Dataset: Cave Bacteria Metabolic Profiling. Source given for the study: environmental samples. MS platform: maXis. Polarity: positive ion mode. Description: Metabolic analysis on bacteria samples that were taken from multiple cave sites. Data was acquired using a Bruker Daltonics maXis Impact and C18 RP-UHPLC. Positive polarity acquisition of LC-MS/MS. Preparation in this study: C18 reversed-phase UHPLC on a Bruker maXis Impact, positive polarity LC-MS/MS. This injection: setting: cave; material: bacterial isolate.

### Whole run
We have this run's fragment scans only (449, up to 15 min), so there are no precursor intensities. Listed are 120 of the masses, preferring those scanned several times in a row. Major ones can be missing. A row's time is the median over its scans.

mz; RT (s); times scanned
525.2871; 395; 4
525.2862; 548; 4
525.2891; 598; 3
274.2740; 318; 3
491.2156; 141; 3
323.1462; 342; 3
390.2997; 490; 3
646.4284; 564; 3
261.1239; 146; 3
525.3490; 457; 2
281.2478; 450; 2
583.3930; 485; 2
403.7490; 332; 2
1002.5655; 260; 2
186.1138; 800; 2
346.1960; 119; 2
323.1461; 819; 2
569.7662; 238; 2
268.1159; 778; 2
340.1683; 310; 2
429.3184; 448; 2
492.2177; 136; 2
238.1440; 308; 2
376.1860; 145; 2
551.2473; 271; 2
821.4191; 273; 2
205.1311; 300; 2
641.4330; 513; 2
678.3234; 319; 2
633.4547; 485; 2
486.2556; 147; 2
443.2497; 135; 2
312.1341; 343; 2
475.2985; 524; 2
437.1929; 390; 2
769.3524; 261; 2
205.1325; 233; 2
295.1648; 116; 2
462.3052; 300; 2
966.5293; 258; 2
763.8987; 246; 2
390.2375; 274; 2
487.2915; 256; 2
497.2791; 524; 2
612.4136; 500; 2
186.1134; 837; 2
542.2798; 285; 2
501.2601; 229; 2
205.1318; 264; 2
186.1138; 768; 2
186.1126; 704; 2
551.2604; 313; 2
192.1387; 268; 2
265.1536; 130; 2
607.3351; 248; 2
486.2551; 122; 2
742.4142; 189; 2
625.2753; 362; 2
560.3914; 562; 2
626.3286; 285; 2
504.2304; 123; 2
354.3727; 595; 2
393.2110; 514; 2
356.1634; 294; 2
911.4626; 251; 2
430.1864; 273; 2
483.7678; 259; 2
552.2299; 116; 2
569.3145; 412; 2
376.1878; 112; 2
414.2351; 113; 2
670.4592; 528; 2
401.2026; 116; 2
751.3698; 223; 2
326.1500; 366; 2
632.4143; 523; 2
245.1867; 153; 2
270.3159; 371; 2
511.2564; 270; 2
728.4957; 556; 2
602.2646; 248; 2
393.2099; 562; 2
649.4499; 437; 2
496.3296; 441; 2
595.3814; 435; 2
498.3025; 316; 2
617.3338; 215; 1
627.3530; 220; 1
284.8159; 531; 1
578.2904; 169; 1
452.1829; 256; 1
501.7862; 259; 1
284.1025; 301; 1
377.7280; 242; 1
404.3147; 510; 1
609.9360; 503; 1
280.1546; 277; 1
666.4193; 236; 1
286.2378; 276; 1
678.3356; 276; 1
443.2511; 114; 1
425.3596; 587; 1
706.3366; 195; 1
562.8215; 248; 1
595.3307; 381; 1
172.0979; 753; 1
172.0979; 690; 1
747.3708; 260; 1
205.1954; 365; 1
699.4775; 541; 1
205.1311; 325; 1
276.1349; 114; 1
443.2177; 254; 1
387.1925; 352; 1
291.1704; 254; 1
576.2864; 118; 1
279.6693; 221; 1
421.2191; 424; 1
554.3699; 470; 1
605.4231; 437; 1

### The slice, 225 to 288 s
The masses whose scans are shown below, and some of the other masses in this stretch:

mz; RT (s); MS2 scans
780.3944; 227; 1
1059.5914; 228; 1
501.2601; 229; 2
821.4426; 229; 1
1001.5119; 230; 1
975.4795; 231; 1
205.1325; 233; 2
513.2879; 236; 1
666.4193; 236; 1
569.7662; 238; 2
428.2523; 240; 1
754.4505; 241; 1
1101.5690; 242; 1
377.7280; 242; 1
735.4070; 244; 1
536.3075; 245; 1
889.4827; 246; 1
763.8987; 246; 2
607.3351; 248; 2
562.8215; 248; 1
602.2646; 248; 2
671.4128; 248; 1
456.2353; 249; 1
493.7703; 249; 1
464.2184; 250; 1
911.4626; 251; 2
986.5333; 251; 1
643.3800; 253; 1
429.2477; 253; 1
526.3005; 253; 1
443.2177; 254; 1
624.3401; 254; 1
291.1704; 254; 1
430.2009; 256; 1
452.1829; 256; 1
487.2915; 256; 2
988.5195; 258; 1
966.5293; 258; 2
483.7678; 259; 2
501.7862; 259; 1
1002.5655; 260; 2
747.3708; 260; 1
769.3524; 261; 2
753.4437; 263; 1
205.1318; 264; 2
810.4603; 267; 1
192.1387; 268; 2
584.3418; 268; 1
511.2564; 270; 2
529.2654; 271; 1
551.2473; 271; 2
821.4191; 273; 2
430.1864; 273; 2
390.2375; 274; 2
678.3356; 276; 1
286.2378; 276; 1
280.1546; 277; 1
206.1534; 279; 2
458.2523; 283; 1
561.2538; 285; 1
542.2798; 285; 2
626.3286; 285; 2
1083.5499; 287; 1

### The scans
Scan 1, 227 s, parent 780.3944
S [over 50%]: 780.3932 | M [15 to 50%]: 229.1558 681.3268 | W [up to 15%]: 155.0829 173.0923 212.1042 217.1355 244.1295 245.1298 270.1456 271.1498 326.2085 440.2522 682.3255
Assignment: Tentative composition C37H55N7NaO10+. Another ion of the same compound would help confirm this. Estimated probability 0.57.
Annotated peaks: 780.3932 C37H55N7NaO10+ (precursor) | 217.1355 C13H17N2O+

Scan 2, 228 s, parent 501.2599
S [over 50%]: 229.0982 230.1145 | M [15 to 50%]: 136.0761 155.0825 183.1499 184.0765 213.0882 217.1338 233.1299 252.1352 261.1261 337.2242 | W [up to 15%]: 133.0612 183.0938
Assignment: No annotation.

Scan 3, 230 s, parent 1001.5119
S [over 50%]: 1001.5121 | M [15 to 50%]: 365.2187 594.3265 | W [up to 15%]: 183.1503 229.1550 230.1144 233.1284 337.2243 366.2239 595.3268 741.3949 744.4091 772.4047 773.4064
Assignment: [M+H]+ of C50H68N10O12; a weak lead is CCC(C)C(NC(=O)C1CCCN1C(=O)CNC(=O)C1CCCN1C(=O)C(Cc1ccccc1)NC(=O)C1CCCN1C(=O)C(N)Cc1ccc(O)cc1)C(=O)N1CCCC1C(=O)NC(CC(N)=O)C(=O)O or something close to it. Estimated probability 0.51. Class: Carboxylic acids and derivatives.
Annotated peaks: 1001.5121 C50H69N10O12+ (precursor) | 229.1550 C11H21N2O3+ | 183.1503 C10H19N2O+
Ranked candidates for C50H68N10O12 [M+H]+: CCC(C)C(NC(=O)C1CCCN1C(=O)CNC(=O)C1CCCN1C(=O)C(Cc1ccccc1)NC(=O)C1CCCN1C(=O)C(N)Cc1ccc(O)cc1)C(=O)N1CCCC1C(=O)NC(CC(N)=O)C(=O)O, p=38% | something else, p=62%

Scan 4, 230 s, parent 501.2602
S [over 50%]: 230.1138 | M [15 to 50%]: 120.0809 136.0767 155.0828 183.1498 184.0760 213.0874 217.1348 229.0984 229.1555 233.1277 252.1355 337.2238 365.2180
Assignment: Unknown.

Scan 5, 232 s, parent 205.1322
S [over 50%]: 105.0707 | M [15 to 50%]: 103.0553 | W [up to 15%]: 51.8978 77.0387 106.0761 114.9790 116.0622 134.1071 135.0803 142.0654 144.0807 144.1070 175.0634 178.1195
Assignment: Tentative composition C12H17N2O+. This scan alone may not settle the call. Estimated probability 0.52.
Annotated peaks: 144.0807 C10H10N+ | 142.0654 C10H8N+ | 135.0803 C9H11O+ | 105.0707 C8H9+ | 103.0553 C8H7+ | 77.0387 C6H5+

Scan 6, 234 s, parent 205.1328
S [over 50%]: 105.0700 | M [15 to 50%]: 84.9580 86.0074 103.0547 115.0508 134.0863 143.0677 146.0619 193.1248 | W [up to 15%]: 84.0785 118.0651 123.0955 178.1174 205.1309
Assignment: Tentative composition C12H17N2O+. This scan alone may not settle the call. Much of the strong signal is not assigned to this ion.

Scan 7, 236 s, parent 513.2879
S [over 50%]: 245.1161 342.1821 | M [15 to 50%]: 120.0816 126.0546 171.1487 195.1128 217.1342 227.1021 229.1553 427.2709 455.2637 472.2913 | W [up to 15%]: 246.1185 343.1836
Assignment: Not annotated.

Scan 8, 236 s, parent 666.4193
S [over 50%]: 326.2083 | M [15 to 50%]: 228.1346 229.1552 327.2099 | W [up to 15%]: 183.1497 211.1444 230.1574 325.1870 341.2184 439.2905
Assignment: Ion C32H56N7O8+, likely [M+H]+ of C32H55N7O8; structure open. Estimated probability 0.71. Class: Polypeptides.
Annotated peaks: 229.1552 C11H21N2O3+ | 228.1346 C10H18N3O3+ | 211.1444 C11H19N2O2+ | 183.1497 C10H19N2O+

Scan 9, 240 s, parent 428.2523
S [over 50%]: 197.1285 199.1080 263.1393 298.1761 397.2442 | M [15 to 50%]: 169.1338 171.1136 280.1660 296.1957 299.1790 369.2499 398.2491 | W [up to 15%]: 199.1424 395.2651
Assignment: Candidate ion formulas, none certain: C24H34N3O4+, score 0.09.

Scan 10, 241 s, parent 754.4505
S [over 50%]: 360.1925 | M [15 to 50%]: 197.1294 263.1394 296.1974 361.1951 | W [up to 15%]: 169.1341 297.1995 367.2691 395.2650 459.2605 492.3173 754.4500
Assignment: Ion C39H60N7O8+, likely [M+H]+ of C39H59N7O8; structure open. Estimated probability 0.89. Class: Polypeptides.
Annotated peaks: 754.4500 C39H60N7O8+ (precursor) | 296.1974 C15H26N3O3+ | 263.1394 C14H19N2O3+ | 197.1294 C10H17N2O2+ | 169.1341 C9H17N2O+
Ranked candidates for C39H59N7O8 [M+H]+: CC(C)C(N)C(=O)N1CCCC1C(=O)NC(C(=O)NC(C(=O)N1CCCC1C(=O)N1CCCC1C(=O)NC(Cc1ccccc1)C(=O)O)C(C)C)C(C)C (in silico), p=12% | something else, p=88%

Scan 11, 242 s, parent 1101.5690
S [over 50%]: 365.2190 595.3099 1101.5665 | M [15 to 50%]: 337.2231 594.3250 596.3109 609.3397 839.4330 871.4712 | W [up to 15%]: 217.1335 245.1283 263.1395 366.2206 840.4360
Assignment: Tentative composition C55H78N11O13+. The selected precursor is its M+1 isotope peak. Estimated probability 0.68.

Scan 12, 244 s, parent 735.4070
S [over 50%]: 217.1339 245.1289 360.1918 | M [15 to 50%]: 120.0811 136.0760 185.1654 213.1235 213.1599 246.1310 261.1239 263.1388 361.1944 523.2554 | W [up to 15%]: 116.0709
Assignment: [M+H]+ of C39H54N6O8; a weak lead is CC(C)CC(N)C(=O)NC(C(=O)NC(Cc1ccc(O)cc1)C(=O)N1CCCC1C(=O)NC(Cc1ccccc1)C(=O)N1CCCC1C(=O)O)C(C)C or something close to it. Estimated probability 0.52.
Annotated peaks: 263.1388 C14H19N2O3+ | 261.1239 C14H17N2O3+ | 245.1289 C14H17N2O2+ | 217.1339 C13H17N2O+ | 213.1599 C11H21N2O2+ | 213.1235 C10H17N2O3+ | 185.1654 C10H21N2O+ | 136.0760 C8H10NO+ | 120.0811 C8H10N+ | 116.0709 C5H10NO2+
Ranked candidates for C39H54N6O8 [M+H]+: CC(C)CC(N)C(=O)NC(C(=O)NC(Cc1ccc(O)cc1)C(=O)N1CCCC1C(=O)NC(Cc1ccccc1)C(=O)N1CCCC1C(=O)O)C(C)C, p=38% | CCC(C)C(NC(=O)C(N)C(C)C)C(=O)NC(Cc1ccc(O)cc1)C(=O)N1CCCC1C(=O)NC(Cc1ccccc1)C(=O)N1CCCC1C(=O)O (in silico), p=3% | something else, p=59%

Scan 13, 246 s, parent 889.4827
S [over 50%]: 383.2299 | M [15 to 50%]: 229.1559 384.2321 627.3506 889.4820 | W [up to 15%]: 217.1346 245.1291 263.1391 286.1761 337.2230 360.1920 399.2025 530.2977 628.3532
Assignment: [M+H]+ of C46H64N8O10; a weak lead is CCC(C)C(NC(=O)C1CCCN1C(=O)CNC(=O)C1CCCN1C(=O)C(Cc1ccccc1)NC(=O)C1CCCN1C(=O)C(Cc1ccc(O)cc1)NC(=O)C(N)C(C)C)C(=O)O or something close to it. Estimated probability 0.51. Class: Carboxylic acids and derivatives.
Annotated peaks: 889.4820 C46H65N8O10+ (precursor) | 229.1559 C11H21N2O3+ | 217.1346 C13H17N2O+
Ranked candidates for C46H64N8O10 [M+H]+: CCC(C)C(NC(=O)C1CCCN1C(=O)CNC(=O)C1CCCN1C(=O)C(Cc1ccccc1)NC(=O)C1CCCN1C(=O)C(Cc1ccc(O)cc1)NC(=O)C(N)C(C)C)C(=O)O, p=38% | something else, p=62%

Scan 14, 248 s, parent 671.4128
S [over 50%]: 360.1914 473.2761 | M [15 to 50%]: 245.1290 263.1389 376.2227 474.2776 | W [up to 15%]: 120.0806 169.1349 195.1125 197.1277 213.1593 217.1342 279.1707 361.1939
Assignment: [M+H]+ of C35H54N6O7; a weak lead is CC(C)CC(NC(=O)C(Cc1ccccc1)NC(=O)C1CCCN1C(=O)C1CCCN1C(=O)C(NC(=O)C(N)C(C)C)C(C)C)C(=O)O or something close to it. Estimated probability 0.56. Class: Polypeptides.
Annotated peaks: 279.1707 C15H23N2O3+ | 263.1389 C14H19N2O3+ | 245.1290 C14H17N2O2+ | 217.1342 C13H17N2O+ | 213.1593 C11H21N2O2+ | 197.1277 C10H17N2O2+ | 195.1125 C10H15N2O2+ | 169.1349 C9H17N2O+ | 120.0806 C8H10N+

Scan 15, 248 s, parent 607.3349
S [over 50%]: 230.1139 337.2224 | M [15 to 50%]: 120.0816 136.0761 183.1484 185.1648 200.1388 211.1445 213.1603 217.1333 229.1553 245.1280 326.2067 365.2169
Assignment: Not annotated.

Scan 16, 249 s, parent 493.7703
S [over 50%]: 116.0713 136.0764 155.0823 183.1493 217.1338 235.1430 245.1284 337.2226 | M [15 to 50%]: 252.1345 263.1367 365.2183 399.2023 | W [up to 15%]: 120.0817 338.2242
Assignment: By mass alone: 116.0713 C5H10NO2+.

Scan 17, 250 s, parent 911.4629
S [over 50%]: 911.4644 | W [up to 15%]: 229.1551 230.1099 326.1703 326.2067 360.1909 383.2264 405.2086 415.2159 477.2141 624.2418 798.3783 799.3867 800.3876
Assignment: Appears at about the same time as scan 13, and the two masses fit one molecule, C46H64N8O10, as [M+H]+ there and [M+Na]+ here. [M+Na]+ of C46H64N8O10; a weak lead is CCC(C)C(NC(=O)C1CCCN1C(=O)CNC(=O)C1CCCN1C(=O)C(Cc1ccccc1)NC(=O)C1CCCN1C(=O)C(Cc1ccc(O)cc1)NC(=O)C(N)C(C)C)C(=O)O or something close to it. Estimated probability 0.50. Class: Carboxylic acids and derivatives. Another ion of the same compound would help confirm this.

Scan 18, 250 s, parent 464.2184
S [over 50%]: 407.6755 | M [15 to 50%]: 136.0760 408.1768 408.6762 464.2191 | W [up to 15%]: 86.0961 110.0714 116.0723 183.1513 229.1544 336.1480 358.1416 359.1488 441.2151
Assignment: By mass alone: 116.0723 C5H10NO2+, 86.0961 C5H12N+.

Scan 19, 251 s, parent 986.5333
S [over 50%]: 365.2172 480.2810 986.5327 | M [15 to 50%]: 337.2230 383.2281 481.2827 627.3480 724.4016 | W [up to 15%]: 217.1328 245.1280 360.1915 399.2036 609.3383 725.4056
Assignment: [M+H]+ of C51H71N9O11; a weak lead is CCC(C)C(NC(=O)C1CCCN1C(=O)CNC(=O)C1CCCN1C(=O)C(Cc1ccccc1)NC(=O)C1CCCN1C(=O)C(Cc1ccc(O)cc1)NC(=O)C(N)C(C)C)C(=O)N1CCCC1C(=O)O or something close to it. Estimated probability 0.53.
Annotated peaks: 986.5327 C51H72N9O11+ (precursor) | 217.1328 C13H17N2O+

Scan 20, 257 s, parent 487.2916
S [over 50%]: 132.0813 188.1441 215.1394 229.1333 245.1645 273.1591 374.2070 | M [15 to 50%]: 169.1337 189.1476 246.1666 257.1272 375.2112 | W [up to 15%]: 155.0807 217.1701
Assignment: Ion C26H39N4O5+, likely [M+H]+ of C26H38N4O5; structure open. Estimated probability 0.75.
Annotated peaks: 374.2070 C20H28N3O4+ | 245.1645 C15H21N2O+ | 229.1333 C14H17N2O+ | 217.1701 C14H21N2+ | 215.1394 C10H19N2O3+ | 188.1441 C13H18N+ | 169.1337 C9H17N2O+ | 155.0807 C7H11N2O2+ | 132.0813 C9H10N+

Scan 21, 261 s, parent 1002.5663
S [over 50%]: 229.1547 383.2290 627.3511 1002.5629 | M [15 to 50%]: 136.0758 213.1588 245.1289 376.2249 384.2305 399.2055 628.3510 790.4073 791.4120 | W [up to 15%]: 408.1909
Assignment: Ion C52H76N9O11+, likely [M+H]+ of C52H75N9O11; structure open. Estimated probability 0.81.
Annotated peaks: 1002.5629 C52H76N9O11+ (precursor) | 136.0758 C8H10NO+

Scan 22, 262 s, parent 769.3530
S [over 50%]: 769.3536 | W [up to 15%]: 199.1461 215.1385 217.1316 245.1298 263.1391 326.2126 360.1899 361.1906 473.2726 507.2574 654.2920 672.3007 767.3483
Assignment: Ion C39H50N6NaO9+, likely [M+Na]+ of C39H50N6O9; structure open. Estimated probability 0.88. Class: Polypeptides. Another ion of the same compound would help confirm this.

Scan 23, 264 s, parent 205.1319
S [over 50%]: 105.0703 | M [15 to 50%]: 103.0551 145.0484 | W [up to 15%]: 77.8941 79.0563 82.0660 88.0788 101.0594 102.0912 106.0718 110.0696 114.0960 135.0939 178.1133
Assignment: By mass alone: 82.0660 C5H8N+. Candidate ion formulas, none certain: C12H17N2O+, score 0.10.

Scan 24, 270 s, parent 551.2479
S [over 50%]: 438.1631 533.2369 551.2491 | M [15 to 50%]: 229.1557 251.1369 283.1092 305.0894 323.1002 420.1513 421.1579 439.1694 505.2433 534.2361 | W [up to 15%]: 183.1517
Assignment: Ion C27H36N4NaO7+, likely [M+Na]+ of C27H36N4O7; structure open. This scan alone may not settle the call. Estimated probability 0.79.
Annotated peaks: 551.2491 C27H36N4NaO7+ (precursor) | 533.2369 C27H34N4NaO6+ | 505.2433 C26H34N4NaO5+ | 421.1579 C23H26NaO6+ | 420.1513 C21H23N3NaO5+

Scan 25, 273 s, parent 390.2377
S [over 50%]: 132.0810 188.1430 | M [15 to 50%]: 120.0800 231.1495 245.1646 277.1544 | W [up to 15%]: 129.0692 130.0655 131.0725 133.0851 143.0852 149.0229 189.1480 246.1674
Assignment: Tentative composition C21H32N3O4+. Estimated probability 0.78.
Annotated peaks: 277.1544 C15H21N2O3+ | 245.1646 C15H21N2O+ | 231.1495 C14H19N2O+ | 188.1430 C13H18N+ | 149.0229 C8H5O3+ | 143.0852 C11H11+ | 132.0810 C9H10N+ | 130.0655 C9H8N+ | 129.0692 C10H9+ | 120.0800 C8H10N+

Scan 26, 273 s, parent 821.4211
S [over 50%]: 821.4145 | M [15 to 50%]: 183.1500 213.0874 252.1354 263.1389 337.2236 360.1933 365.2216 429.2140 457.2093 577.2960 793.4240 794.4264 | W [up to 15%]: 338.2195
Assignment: Ion C41H57N8O10+, likely [M+H]+ of C41H56N8O10; structure open. Estimated probability 0.76.
Annotated peaks: 821.4145 C41H57N8O10+ (precursor) | 793.4240 C40H57N8O9+ | 252.1354 C12H18N3O3+ | 183.1500 C10H19N2O+

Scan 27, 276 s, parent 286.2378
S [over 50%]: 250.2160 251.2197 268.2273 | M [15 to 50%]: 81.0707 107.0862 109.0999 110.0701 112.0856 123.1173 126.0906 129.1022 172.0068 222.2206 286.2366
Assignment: Tentative composition C16H32NO3+. Much of the strong signal is not assigned to this ion.

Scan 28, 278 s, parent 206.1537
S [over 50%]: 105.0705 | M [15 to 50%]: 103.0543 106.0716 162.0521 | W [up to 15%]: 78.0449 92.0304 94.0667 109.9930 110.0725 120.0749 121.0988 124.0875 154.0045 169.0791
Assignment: Tentative composition C13H20NO+. Estimated probability 0.81.
Annotated peaks: 105.0705 C8H9+ | 103.0543 C8H7+ | 94.0667 C6H8N+

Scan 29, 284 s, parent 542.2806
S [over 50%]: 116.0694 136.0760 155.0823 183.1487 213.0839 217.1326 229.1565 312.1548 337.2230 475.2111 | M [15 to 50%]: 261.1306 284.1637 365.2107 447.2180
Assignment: By mass alone: 116.0694 C5H10NO2+.

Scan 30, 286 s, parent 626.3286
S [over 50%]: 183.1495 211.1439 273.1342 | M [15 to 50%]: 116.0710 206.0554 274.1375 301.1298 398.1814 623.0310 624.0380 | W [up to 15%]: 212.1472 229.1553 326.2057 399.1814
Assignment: Ion C31H44N7O7+, likely [M+H]+ of C31H43N7O7; structure open. Estimated probability 0.83.
Annotated peaks: 229.1553 C11H21N2O3+ | 211.1439 C11H19N2O2+ | 206.0554 C9H8N3O3+ | 183.1495 C10H19N2O+ | 116.0710 C5H10NO2+

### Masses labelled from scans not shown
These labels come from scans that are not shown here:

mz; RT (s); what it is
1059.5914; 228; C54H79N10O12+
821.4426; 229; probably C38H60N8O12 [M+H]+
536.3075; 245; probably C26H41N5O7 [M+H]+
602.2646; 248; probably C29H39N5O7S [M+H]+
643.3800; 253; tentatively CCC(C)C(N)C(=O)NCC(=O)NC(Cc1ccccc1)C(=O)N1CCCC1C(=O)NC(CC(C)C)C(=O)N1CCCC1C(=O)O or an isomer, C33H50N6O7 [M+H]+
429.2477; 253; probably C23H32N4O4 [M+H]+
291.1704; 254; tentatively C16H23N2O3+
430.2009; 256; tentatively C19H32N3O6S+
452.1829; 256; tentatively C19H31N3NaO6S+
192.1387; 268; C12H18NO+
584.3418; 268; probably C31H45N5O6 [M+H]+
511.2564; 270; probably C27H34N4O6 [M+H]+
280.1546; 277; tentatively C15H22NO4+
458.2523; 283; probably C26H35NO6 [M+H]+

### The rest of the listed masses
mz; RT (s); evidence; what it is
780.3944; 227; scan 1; tentatively C37H55N7NaO10+
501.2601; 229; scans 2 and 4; unlabelled
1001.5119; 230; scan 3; tentatively CCC(C)C(NC(=O)C1CCCN1C(=O)CNC(=O)C1CCCN1C(=O)C(Cc1ccccc1)NC(=O)C1CCCN1C(=O)C(N)Cc1ccc(O)cc1)C(=O)N1CCCC1C(=O)NC(CC(N)=O)C(=O)O or an isomer, C50H68N10O12 [M+H]+
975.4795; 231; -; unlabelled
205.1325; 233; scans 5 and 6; tentatively C12H17N2O+
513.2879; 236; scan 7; unlabelled
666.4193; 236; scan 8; probably C32H55N7O8 [M+H]+
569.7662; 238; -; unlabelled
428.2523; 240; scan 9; unlabelled
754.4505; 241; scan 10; probably C39H59N7O8 [M+H]+
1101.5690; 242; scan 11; perhaps an isotope peak of C55H78N11O13+
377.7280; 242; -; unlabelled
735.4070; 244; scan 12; tentatively CC(C)CC(N)C(=O)NC(C(=O)NC(Cc1ccc(O)cc1)C(=O)N1CCCC1C(=O)NC(Cc1ccccc1)C(=O)N1CCCC1C(=O)O)C(C)C or an isomer, C39H54N6O8 [M+H]+
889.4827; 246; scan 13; tentatively CCC(C)C(NC(=O)C1CCCN1C(=O)CNC(=O)C1CCCN1C(=O)C(Cc1ccccc1)NC(=O)C1CCCN1C(=O)C(Cc1ccc(O)cc1)NC(=O)C(N)C(C)C)C(=O)O or an isomer, C46H64N8O10 [M+H]+
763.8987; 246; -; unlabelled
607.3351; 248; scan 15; unlabelled
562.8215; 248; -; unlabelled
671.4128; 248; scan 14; tentatively CC(C)CC(NC(=O)C(Cc1ccccc1)NC(=O)C1CCCN1C(=O)C1CCCN1C(=O)C(NC(=O)C(N)C(C)C)C(C)C)C(=O)O or an isomer, C35H54N6O7 [M+H]+
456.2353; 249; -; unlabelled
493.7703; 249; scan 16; unlabelled
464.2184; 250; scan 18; unlabelled
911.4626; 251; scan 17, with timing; probably [M+Na]+ of the molecule that gives 889.4827 (C46H64N8O10)
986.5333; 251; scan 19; tentatively CCC(C)C(NC(=O)C1CCCN1C(=O)CNC(=O)C1CCCN1C(=O)C(Cc1ccccc1)NC(=O)C1CCCN1C(=O)C(Cc1ccc(O)cc1)NC(=O)C(N)C(C)C)C(=O)N1CCCC1C(=O)O or an isomer, C51H71N9O11 [M+H]+
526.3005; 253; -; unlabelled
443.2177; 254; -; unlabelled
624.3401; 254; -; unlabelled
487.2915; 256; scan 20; probably C26H38N4O5 [M+H]+
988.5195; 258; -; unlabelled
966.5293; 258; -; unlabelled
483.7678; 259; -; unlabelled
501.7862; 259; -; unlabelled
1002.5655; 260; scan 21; probably C52H75N9O11 [M+H]+
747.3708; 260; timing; probably [M+H]+ of the molecule that gives 769.3524 (C39H50N6O9)
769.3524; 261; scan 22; probably C39H50N6O9 [M+Na]+
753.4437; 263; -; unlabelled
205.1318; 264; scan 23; unlabelled
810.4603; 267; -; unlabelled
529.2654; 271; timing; probably [M+H]+ of the molecule that gives 551.2473 (C27H36N4O7)
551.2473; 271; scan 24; probably C27H36N4O7 [M+Na]+
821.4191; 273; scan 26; probably C41H56N8O10 [M+H]+
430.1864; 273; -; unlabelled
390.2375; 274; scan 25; tentatively C21H32N3O4+
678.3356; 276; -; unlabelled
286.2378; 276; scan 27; tentatively C16H32NO3+ (the spectrum may be mixed)
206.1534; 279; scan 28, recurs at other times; tentatively C13H20NO+ (perhaps background, or a peak's tail)
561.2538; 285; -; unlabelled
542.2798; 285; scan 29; unlabelled
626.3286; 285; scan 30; probably C31H43N7O7 [M+H]+
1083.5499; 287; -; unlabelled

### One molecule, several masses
- At 246 s, 2 masses probably come from one molecule, tentatively CCC(C)C(NC(=O)C1CCCN1C(=O)CNC(=O)C1CCCN1C(=O)C(Cc1ccccc1)NC(=O)C1CCCN1C(=O)C(Cc1ccc(O)cc1)NC(=O)C(N)C(C)C)C(=O)O or an isomer (C46H64N8O10): 889.4827 [M+H]+ and 911.4626 [M+Na]+.
- At 261 s, 2 masses probably come from one molecule, C39H50N6O9: 769.3524 [M+Na]+ and 747.3708 [M+H]+.
- At 271 s, 2 masses probably come from one molecule, C27H36N4O7: 551.2473 [M+Na]+ and 529.2654 [M+H]+.